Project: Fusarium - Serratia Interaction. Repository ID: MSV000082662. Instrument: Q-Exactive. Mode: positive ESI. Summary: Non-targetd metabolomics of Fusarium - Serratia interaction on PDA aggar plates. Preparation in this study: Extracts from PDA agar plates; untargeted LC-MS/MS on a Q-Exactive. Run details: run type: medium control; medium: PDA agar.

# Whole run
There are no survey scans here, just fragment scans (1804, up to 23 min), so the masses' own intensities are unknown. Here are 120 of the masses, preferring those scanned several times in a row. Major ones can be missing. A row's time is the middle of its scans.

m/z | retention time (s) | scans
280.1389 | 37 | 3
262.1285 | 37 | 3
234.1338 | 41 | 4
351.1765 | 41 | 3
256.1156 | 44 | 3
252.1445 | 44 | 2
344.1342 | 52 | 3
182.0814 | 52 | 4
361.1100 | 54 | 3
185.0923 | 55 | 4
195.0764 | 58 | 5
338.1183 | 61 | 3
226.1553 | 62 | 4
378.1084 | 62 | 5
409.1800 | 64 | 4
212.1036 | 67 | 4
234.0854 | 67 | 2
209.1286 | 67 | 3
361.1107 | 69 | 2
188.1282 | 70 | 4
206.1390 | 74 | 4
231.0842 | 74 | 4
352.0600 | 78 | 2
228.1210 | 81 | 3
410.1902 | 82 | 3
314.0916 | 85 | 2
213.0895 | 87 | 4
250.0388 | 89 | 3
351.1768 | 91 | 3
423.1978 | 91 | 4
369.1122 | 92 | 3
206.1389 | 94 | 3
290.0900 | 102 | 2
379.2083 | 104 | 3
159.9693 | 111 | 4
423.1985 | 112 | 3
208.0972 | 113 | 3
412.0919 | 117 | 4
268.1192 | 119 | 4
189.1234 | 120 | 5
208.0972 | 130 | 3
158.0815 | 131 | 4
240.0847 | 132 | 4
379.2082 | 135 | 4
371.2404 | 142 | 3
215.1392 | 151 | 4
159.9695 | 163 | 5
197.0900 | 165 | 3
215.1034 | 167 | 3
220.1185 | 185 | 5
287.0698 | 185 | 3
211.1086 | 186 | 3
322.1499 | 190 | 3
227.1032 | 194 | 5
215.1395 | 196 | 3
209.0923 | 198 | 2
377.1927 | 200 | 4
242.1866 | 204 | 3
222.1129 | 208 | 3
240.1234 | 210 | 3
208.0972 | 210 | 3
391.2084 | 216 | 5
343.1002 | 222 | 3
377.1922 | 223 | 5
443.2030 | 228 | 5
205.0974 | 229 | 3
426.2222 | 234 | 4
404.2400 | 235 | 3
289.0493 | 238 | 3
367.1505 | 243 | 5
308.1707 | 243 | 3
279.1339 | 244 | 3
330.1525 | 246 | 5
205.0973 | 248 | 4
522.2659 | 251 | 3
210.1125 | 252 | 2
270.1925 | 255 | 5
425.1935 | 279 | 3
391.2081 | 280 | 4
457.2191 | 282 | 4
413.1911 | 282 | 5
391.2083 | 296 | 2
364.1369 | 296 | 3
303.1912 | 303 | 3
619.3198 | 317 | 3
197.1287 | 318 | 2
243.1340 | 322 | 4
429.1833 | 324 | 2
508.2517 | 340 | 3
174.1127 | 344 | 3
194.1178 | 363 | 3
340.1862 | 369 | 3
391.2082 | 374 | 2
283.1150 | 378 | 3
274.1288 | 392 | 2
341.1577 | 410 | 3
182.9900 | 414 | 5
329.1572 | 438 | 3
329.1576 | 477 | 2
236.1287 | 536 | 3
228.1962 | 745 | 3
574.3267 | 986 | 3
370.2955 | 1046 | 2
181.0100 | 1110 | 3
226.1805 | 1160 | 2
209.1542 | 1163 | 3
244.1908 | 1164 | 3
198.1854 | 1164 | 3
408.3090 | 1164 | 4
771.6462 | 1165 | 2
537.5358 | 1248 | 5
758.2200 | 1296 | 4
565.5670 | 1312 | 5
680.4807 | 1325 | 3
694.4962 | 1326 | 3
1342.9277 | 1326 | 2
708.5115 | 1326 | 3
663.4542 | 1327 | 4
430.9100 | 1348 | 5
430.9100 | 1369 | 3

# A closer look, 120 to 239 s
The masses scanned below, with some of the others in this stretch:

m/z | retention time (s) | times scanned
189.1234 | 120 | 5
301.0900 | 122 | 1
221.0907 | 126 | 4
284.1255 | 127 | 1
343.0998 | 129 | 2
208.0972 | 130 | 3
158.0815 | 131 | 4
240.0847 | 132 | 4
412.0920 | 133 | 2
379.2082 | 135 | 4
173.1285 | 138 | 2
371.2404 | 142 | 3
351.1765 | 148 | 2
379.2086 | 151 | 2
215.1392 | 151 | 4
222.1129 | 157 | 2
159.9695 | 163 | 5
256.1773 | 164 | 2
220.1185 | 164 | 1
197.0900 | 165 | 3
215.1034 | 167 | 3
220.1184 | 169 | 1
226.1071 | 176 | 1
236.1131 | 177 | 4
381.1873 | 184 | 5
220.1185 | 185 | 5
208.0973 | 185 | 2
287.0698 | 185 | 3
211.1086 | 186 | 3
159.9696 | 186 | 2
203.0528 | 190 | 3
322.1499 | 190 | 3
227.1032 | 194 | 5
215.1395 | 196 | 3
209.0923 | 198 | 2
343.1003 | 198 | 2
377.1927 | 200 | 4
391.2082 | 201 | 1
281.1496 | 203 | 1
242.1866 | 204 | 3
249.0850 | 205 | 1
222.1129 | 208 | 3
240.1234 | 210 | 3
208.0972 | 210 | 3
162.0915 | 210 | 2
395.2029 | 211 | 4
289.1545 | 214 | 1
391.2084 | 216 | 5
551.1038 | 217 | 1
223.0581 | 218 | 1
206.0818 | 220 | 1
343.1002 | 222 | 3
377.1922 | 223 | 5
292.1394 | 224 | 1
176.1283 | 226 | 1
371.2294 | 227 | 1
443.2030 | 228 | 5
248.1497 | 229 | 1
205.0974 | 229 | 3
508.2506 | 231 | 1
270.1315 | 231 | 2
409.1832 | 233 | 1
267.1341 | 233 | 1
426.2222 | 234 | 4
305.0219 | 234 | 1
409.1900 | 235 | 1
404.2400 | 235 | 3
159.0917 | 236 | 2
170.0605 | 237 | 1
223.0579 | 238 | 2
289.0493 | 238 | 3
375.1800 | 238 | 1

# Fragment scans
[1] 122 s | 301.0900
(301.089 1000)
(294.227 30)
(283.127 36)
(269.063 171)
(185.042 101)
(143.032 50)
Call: Best ion formula, uncertain: C11H18NaO8+.
Peak assignments:
  143.032 = C4H8NaO4+ (C7H10O4 lost)
  185.042 = C6H10NaO5+ (C5H8O3 lost)
  269.063 = C10H14NaO7+ (CH4O lost)
  301.089 = C11H18NaO8+ (precursor)

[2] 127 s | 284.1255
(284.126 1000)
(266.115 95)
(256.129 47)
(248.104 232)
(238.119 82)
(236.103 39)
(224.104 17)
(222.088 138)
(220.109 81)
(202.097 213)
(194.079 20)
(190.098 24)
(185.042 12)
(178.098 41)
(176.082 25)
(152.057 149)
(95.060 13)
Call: Best ion formula, uncertain: C12H18N3O5+. This scan alone may not settle the call.
Peak assignments:
  95.060 = C5H7N2+ (C7H11NO5 lost)
  176.082 = C9H10N3O+ (C3H8O4 lost)
  178.098 = C9H12N3O+ (C3H6O4 lost)
  190.098 = C10H12N3O+ (C2H6O4 lost)
  202.097 = C11H12N3O+
  220.109 = C11H14N3O2+ (CH2O2 + H2O lost)
  222.088 = C10H12N3O3+ (C2H6O2 lost)
  224.104 = C10H14N3O3+ (C2H4O2 lost)
  236.103 = C11H14N3O3+ (CH4O2 lost)
  238.119 = C11H16N3O3+ (CH2O2 lost)
  248.104 = C12H14N3O3+ (2 H2O lost)
  256.129 = C11H18N3O4+ (CO lost)
  284.126 = C12H18N3O5+ (precursor)

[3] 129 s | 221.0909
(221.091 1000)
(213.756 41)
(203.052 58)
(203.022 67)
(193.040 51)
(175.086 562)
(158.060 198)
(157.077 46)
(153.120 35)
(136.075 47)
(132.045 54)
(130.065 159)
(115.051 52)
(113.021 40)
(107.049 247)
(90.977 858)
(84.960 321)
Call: Best ion formula, uncertain: C9H14N2NaO3+. Another ion of the same compound would help confirm this.

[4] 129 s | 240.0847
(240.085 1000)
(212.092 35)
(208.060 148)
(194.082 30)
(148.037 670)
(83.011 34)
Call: Best ion formula, uncertain: C9H15NNaO5+. Another ion of the same compound would help confirm this.
Peak assignments:
  83.011 = C2H4NaO2+ (C7H11NO3 lost)
  148.037 = C6H7NNaO2+ (C3H8O3 lost)
  240.085 = C9H15NNaO5+ (precursor)

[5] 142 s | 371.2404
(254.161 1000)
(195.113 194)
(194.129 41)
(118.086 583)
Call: By mass alone: 118.086 C5H12NO2+.

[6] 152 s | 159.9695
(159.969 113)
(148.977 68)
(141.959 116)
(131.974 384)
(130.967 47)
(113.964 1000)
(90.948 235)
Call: Reads as inorganic or metal-containing ion.

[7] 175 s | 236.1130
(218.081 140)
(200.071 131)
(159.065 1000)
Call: [M+NH4]+ of C9H14O6; probably triacetin, CC(=O)OCC(COC(C)=O)OC(C)=O or a near isomer.
Candidates for C9H14O6 [M+NH4]+, with the chance of each:
  triacetin, CC(=O)OCC(COC(C)=O)OC(C)=O, p=45%
  something else, p=55%
Peak assignments:
  159.065 = C7H11O4+ (C2H7NO2 lost)

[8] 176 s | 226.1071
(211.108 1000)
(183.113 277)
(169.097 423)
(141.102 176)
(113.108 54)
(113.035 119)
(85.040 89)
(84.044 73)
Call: Best ion formula, uncertain: C11H16NO4+. This scan alone may not settle the call. Some main peaks are unassigned, so the spectrum may be mixed.

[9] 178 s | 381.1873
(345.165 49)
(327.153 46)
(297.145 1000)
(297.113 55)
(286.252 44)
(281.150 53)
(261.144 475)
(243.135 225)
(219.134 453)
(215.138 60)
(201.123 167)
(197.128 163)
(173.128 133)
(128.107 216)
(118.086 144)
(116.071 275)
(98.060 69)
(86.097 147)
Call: C15H29N2O9+; most likely C15H28N2O9 as [M+H]+. No structure assigned.
Peak assignments:
  86.097 = C5H12N+
  98.060 = C5H8NO+
  116.071 = C5H10NO2+
  118.086 = C5H12NO2+
  128.107 = C7H14NO+
  173.128 = C8H17N2O2+
  197.128 = C10H17N2O2+ (C5H12O7 lost)
  201.123 = C9H17N2O3+ (C6H12O6 lost)
  215.138 = C10H19N2O3+ (C5H10O6 lost)
  219.134 = C9H19N2O4+ (C6H10O5 lost)
  243.135 = C11H19N2O4+ (C4H10O5 lost)
  261.144 = C11H21N2O5+ (C4H8O4 lost)
  281.150 = C14H21N2O4+
  297.145 = C14H21N2O5+
  345.165 = C15H25N2O7+ (2 H2O lost)

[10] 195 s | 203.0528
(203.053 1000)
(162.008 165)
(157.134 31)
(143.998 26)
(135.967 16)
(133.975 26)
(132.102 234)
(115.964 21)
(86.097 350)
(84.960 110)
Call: Unassigned.

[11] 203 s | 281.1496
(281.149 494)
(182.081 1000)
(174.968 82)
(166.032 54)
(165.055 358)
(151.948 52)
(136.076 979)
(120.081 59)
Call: C14H21N2O4+; most likely C14H20N2O4 as [M+H]+. No structure assigned. Class: Carboxylic acids and derivatives.
Candidates for C14H20N2O4 [M+H]+, with the chance of each:
  Val-Tyr, CC(C)C(N)C(=O)NC(Cc1ccc(O)cc1)C(=O)O, p=13%
  2-(5-aminopentanoylamino)-3-(4-hydroxyphenyl)propanoic acid, NCCCCC(=O)NC(Cc1ccc(O)cc1)C(=O)O, p=9%
  Tyrosyl-Valine, CC(C)C(NC(=O)C(N)Cc1ccc(O)cc1)C(=O)O, p=6%
  something else, p=72%
Peak assignments:
  120.081 = C8H10N+ (C6H11NO4 lost)
  136.076 = C8H10NO+ (C6H11NO3 lost)
  165.055 = C9H9O3+ (C5H12N2O lost)
  182.081 = C9H12NO3+ (C5H9NO lost)
  281.149 = C14H21N2O4+ (precursor)

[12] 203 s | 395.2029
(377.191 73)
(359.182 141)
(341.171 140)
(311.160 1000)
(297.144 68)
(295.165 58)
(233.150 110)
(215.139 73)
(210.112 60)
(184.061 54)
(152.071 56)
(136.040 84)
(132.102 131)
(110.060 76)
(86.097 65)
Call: C16H31N2O9+; most likely C16H30N2O9 as [M+H]+. No structure assigned. Class: Carboxylic acids and derivatives.
Peak assignments:
  86.097 = C5H12N+
  110.060 = C6H8NO+
  132.102 = C6H14NO2+
  136.040 = C7H6NO2+
  152.071 = C8H10NO2+
  184.061 = C8H10NO4+
  210.112 = C11H16NO3+
  215.139 = C10H19N2O3+ (C6H12O6 lost)
  233.150 = C10H21N2O4+ (C6H10O5 lost)
  295.165 = C15H23N2O4+
  297.144 = C14H21N2O5+
  311.160 = C15H23N2O5+
  341.171 = C16H25N2O6+ (3 H2O lost)
  359.182 = C16H27N2O7+ (2 H2O lost)
  377.191 = C16H29N2O8+ (H2O lost)

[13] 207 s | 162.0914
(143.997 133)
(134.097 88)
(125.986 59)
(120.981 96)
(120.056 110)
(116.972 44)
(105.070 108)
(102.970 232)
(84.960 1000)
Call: Ion formula C10H12NO+; adduct and structure open. Possibly formed in the source. Some main peaks are unassigned, so the spectrum may be mixed.

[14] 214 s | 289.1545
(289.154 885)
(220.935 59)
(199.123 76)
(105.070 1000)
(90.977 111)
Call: Tentative formulas, best first: C16H21N2O3+, score 0.69. If right, neutral C16H20N2O3, [M+H]+. Under C16H21N2O3+: fragment formulas: 199.123 C13H15N2+, 105.070 C8H9+.

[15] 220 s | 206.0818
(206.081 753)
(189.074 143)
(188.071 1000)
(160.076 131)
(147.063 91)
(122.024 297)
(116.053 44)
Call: C11H12NO3+; most likely C11H11NO3 as [M+H]+. No structure assigned.
Candidates for C11H11NO3 [M+H]+, with the chance of each:
  C#CCCC(=O)Nc1c(O)cccc1O (in silico), p=14%
  3-[(4-hydroxyanilino)methylidene]oxolan-2-one, O=C1OCCC1=CNc1ccc(O)cc1, p=5%
  something else, p=81%
Peak assignments:
  122.024 = C6H4NO2+ (C5H8O lost)
  160.076 = C10H10NO+ (CH2O2 lost)
  188.071 = C11H10NO2+ (H2O lost)
  206.081 = C11H12NO3+ (precursor)

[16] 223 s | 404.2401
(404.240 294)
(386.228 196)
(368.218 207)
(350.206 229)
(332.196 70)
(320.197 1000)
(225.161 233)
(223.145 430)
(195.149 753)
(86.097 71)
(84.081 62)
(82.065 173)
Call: C18H34N3O7+; most likely C18H33N3O7 as [M+H]+. No structure assigned. Class: Carboxylic acids and derivatives.
Peak assignments:
  82.065 = C5H8N+
  84.081 = C5H10N+
  86.097 = C5H12N+
  195.149 = C11H19N2O+
  223.145 = C12H19N2O2+ (C6H15NO5 lost)
  225.161 = C12H21N2O2+ (C6H13NO5 lost)
  320.197 = C17H26N3O3+
  332.196 = C18H26N3O3+
  350.206 = C18H28N3O4+ (3 H2O lost)
  368.218 = C18H30N3O5+ (2 H2O lost)
  386.228 = C18H32N3O6+ (H2O lost)
  404.240 = C18H34N3O7+ (precursor)

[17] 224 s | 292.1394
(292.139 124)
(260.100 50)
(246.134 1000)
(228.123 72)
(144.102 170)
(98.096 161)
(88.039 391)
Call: C12H22NO7+; most likely C12H21NO7 as [M+H]+. No structure assigned. Class: Carboxylic acids and derivatives.
Peak assignments:
  88.039 = C3H6NO2+
  98.096 = C6H12N+ (C6H10O7 lost)
  144.102 = C7H14NO2+ (C5H8O5 lost)
  228.123 = C11H18NO4+ (CH2O2 + H2O lost)
  246.134 = C11H20NO5+ (CH2O2 lost)
  292.139 = C12H22NO7+ (precursor)

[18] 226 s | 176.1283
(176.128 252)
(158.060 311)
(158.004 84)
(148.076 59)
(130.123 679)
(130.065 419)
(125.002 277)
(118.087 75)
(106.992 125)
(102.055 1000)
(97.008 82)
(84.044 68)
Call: C8H18NO3+; most likely C8H17NO3 as [M+H]+. No structure assigned. Class: Carboxylic acids and derivatives.
Peak assignments:
  84.044 = C4H6NO+
  102.055 = C4H8NO2+ (C4H10O lost)
  118.087 = C5H12NO2+ (C3H6O lost)
  130.123 = C7H16NO+ (CH2O2 lost)
  176.128 = C8H18NO3+ (precursor)

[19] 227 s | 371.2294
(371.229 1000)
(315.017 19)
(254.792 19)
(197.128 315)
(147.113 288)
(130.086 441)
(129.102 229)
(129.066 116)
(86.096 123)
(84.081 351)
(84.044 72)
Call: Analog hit: PyroGlu-Pro-Lys | NCCCCC(NC(=O)C1CCCN1C(=O)C1CCC(=O)N1)C(=O)O | [M+H]+ | delta +16.0313 | +CH4. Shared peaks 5, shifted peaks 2. So [M+H]+ of C17H30N4O5. Treat the relationship as a lead only.
Peak assignments:
  84.044 = C4H6NO+
  84.081 = C5H10N+
  86.096 = C5H12N+
  129.102 = C6H13N2O+
  130.086 = C6H12NO2+
  147.113 = C6H15N2O2+
  197.128 = C10H17N2O2+ (C7H14N2O3 lost)
  371.229 = C17H31N4O5+ (precursor)

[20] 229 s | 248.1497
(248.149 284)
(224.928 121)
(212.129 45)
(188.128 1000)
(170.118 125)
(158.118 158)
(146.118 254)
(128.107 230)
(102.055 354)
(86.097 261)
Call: C11H22NO5+; most likely C11H21NO5 as [M+H]+. No structure assigned. Class: Carboxylic acids and derivatives.
Peak assignments:
  86.097 = C5H12N+ (C6H10O5 lost)
  102.055 = C4H8NO2+ (C7H14O3 lost)
  128.107 = C7H14NO+ (C4H8O4 lost)
  146.118 = C7H16NO2+ (C4H6O3 lost)
  158.118 = C8H16NO2+ (C3H6O3 lost)
  170.118 = C9H16NO2+ (C2H6O3 lost)
  188.128 = C9H18NO3+ (C2H4O2 lost)
  212.129 = C11H18NO3+ (2 H2O lost)
  248.149 = C11H22NO5+ (precursor)

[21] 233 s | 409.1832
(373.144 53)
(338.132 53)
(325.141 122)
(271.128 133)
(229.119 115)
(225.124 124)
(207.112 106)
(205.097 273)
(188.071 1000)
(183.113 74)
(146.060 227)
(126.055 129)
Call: Mass differences fit C6H12O6 to 229.119. By mass alone: 126.055 C6H8NO2+.

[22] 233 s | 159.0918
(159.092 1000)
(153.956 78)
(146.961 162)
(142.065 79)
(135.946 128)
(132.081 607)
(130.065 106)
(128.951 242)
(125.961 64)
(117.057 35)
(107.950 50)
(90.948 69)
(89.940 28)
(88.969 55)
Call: Ion formula C10H11N2+; adduct and structure open.
Peak assignments:
  130.065 = C9H8N+ (CH3N lost)
  132.081 = C9H10N+ (HCN lost)
  142.065 = C10H8N+ (NH3 lost)
  159.092 = C10H11N2+ (precursor)

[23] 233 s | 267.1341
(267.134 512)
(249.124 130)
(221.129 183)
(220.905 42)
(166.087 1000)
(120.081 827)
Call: [M+H]+ of C13H18N2O4; probably H-Thr-Phe-OH, CC(O)C(N)C(=O)NC(Cc1ccccc1)C(=O)O or a near isomer. Class: Carboxylic acids and derivatives.
Peak assignments:
  120.081 = C8H10N+ (C5H9NO4 lost)
  166.087 = C9H12NO2+ (C4H7NO2 lost)
  221.129 = C12H17N2O2+ (CH2O2 lost)
  249.124 = C13H17N2O3+ (H2O lost)
  267.134 = C13H19N2O4+ (precursor)

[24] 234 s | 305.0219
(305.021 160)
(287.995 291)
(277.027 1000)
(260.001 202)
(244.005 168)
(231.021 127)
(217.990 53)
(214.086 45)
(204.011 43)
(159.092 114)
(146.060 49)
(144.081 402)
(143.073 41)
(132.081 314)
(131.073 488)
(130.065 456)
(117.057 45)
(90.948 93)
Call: Mass differences fit NH3 to 287.995, CO to 277.027, CH3NO to 260.001, C2H2O3 to 231.021. By mass alone: 130.065 C9H8N+.

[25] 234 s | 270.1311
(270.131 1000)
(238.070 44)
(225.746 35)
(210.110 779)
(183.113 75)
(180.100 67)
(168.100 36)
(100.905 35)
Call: Comes out with scan 20, and the two masses fit one molecule, C11H21NO5, as [M+H]+ there and [M+Na]+ here. That would make the ion C11H21NNaO5+.
Peak assignments:
  168.100 = C7H15NNaO2+ (C4H6O3 lost)
  180.100 = C8H15NNaO2+ (C3H6O3 lost)
  210.110 = C9H17NNaO3+ (C2H4O2 lost)
  270.131 = C11H21NNaO5+ (precursor)

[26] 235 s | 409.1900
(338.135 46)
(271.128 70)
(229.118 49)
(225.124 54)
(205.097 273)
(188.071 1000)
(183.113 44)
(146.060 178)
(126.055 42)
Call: Ion formula C22H25N4O4+; adduct and structure open. Class: Indoles and derivatives.
Peak assignments:
  126.055 = C6H8NO2+
  146.060 = C9H8NO+
  183.113 = C9H15N2O2+
  188.071 = C11H10NO2+
  205.097 = C11H13N2O2+
  225.124 = C11H17N2O3+ (C11H8N2O lost)
  229.118 = C10H17N2O4+ (C12H8N2 lost)

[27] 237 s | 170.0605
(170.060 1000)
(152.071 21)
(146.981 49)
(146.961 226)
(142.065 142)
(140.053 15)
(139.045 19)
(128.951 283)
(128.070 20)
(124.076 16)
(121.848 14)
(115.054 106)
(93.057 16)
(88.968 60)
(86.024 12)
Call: Tentatively Indoleacrylic acid, O=C(O)C=Cc1c[nH]c2ccccc12 (C11H9NO2, [M+H-H2O]+).

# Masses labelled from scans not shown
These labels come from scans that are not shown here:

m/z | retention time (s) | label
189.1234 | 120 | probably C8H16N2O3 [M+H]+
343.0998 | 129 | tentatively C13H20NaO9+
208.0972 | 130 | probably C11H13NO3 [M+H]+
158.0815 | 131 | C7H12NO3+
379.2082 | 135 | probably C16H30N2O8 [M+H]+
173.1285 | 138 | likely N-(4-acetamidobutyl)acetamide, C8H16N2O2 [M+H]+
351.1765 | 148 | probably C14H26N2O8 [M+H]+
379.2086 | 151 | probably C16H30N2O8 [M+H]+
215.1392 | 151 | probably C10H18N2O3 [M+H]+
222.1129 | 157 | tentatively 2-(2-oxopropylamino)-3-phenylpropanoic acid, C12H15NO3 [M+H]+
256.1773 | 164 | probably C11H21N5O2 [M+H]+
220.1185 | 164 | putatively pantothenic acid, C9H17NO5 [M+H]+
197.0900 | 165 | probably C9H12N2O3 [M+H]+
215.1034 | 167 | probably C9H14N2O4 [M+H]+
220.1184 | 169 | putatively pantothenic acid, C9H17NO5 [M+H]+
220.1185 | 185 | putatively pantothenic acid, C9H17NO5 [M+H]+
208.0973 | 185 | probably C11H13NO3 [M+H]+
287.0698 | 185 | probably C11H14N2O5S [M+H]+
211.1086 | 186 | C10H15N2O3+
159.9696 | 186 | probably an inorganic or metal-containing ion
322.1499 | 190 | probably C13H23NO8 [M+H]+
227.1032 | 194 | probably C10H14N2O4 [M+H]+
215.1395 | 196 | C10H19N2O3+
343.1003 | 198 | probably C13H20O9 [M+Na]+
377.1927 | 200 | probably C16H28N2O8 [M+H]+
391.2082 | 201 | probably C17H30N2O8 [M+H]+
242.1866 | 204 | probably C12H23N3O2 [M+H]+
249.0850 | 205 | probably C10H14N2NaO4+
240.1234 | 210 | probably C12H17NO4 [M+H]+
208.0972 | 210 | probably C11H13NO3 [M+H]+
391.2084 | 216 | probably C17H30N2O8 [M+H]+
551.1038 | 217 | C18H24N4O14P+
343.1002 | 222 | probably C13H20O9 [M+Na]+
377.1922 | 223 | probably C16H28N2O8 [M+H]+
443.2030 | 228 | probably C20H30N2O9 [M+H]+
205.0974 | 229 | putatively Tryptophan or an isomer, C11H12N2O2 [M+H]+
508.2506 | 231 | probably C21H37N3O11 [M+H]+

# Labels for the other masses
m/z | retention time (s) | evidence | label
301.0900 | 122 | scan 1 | tentatively C11H18NaO8+
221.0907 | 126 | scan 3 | tentatively C9H14N2NaO3+
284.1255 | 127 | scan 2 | tentatively C12H18N3O5+
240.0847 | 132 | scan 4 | tentatively C9H15NNaO5+
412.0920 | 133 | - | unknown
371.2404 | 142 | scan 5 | unknown
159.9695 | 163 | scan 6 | probably an inorganic or metal-containing ion
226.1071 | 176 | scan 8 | tentatively C11H16NO4+ (the spectrum may be mixed)
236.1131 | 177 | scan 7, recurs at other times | likely triacetin or an isomer, C9H14O6 [M+NH4]+ (perhaps background, or a peak's tail)
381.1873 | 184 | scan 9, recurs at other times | probably C15H28N2O9 [M+H]+ (perhaps background, or a peak's tail)
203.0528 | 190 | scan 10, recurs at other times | unknown (perhaps background, or a peak's tail)
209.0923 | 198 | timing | probably [M+H-H2O]+ of the molecule that gives 227.1032 (C10H14N2O4)
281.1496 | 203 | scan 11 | probably C14H20N2O4 [M+H]+
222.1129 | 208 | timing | probably [M+H-H2O]+ of the molecule that gives 240.1234 (C12H17NO4)
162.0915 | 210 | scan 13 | probably C10H12NO+ (the spectrum may be mixed)
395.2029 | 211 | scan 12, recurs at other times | probably C16H30N2O9 [M+H]+ (perhaps background, or a peak's tail)
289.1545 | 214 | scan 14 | unknown
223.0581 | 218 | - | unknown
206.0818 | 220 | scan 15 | probably C11H11NO3 [M+H]+
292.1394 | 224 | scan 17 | probably C12H21NO7 [M+H]+
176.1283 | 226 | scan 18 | probably C8H17NO3 [M+H]+
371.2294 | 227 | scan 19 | probably C17H30N4O5 [M+H]+
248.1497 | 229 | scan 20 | probably C11H21NO5 [M+H]+
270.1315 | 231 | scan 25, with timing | probably [M+Na]+ of the molecule that gives 248.1497 (C11H21NO5)
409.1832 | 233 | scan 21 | unknown
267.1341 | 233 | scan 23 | likely H-Thr-Phe-OH or an isomer, C13H18N2O4 [M+H]+
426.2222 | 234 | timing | probably [M+Na]+ of the molecule that gives 404.2400 (C18H33N3O7)
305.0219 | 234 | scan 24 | unknown
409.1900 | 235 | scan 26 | C22H25N4O4+
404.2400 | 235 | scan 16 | probably C18H33N3O7 [M+H]+
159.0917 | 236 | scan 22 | C10H11N2+
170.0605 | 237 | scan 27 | tentatively Indoleacrylic acid, C11H9NO2 [M+H-H2O]+
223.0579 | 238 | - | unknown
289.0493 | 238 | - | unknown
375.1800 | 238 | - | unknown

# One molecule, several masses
- At 194 s, 2 masses probably come from one molecule, C10H14N2O4: 227.1032 [M+H]+ and 209.0923 [M+H-H2O]+.
- At 210 s, 2 masses probably come from one molecule, C12H17NO4: 240.1234 [M+H]+ and 222.1129 [M+H-H2O]+.
- At 229 s, 2 masses probably come from one molecule, C11H21NO5: 248.1497 [M+H]+ and 270.1315 [M+Na]+.
- At 235 s, 2 masses probably come from one molecule, C18H33N3O7: 404.2400 [M+H]+ and 426.2222 [M+Na]+.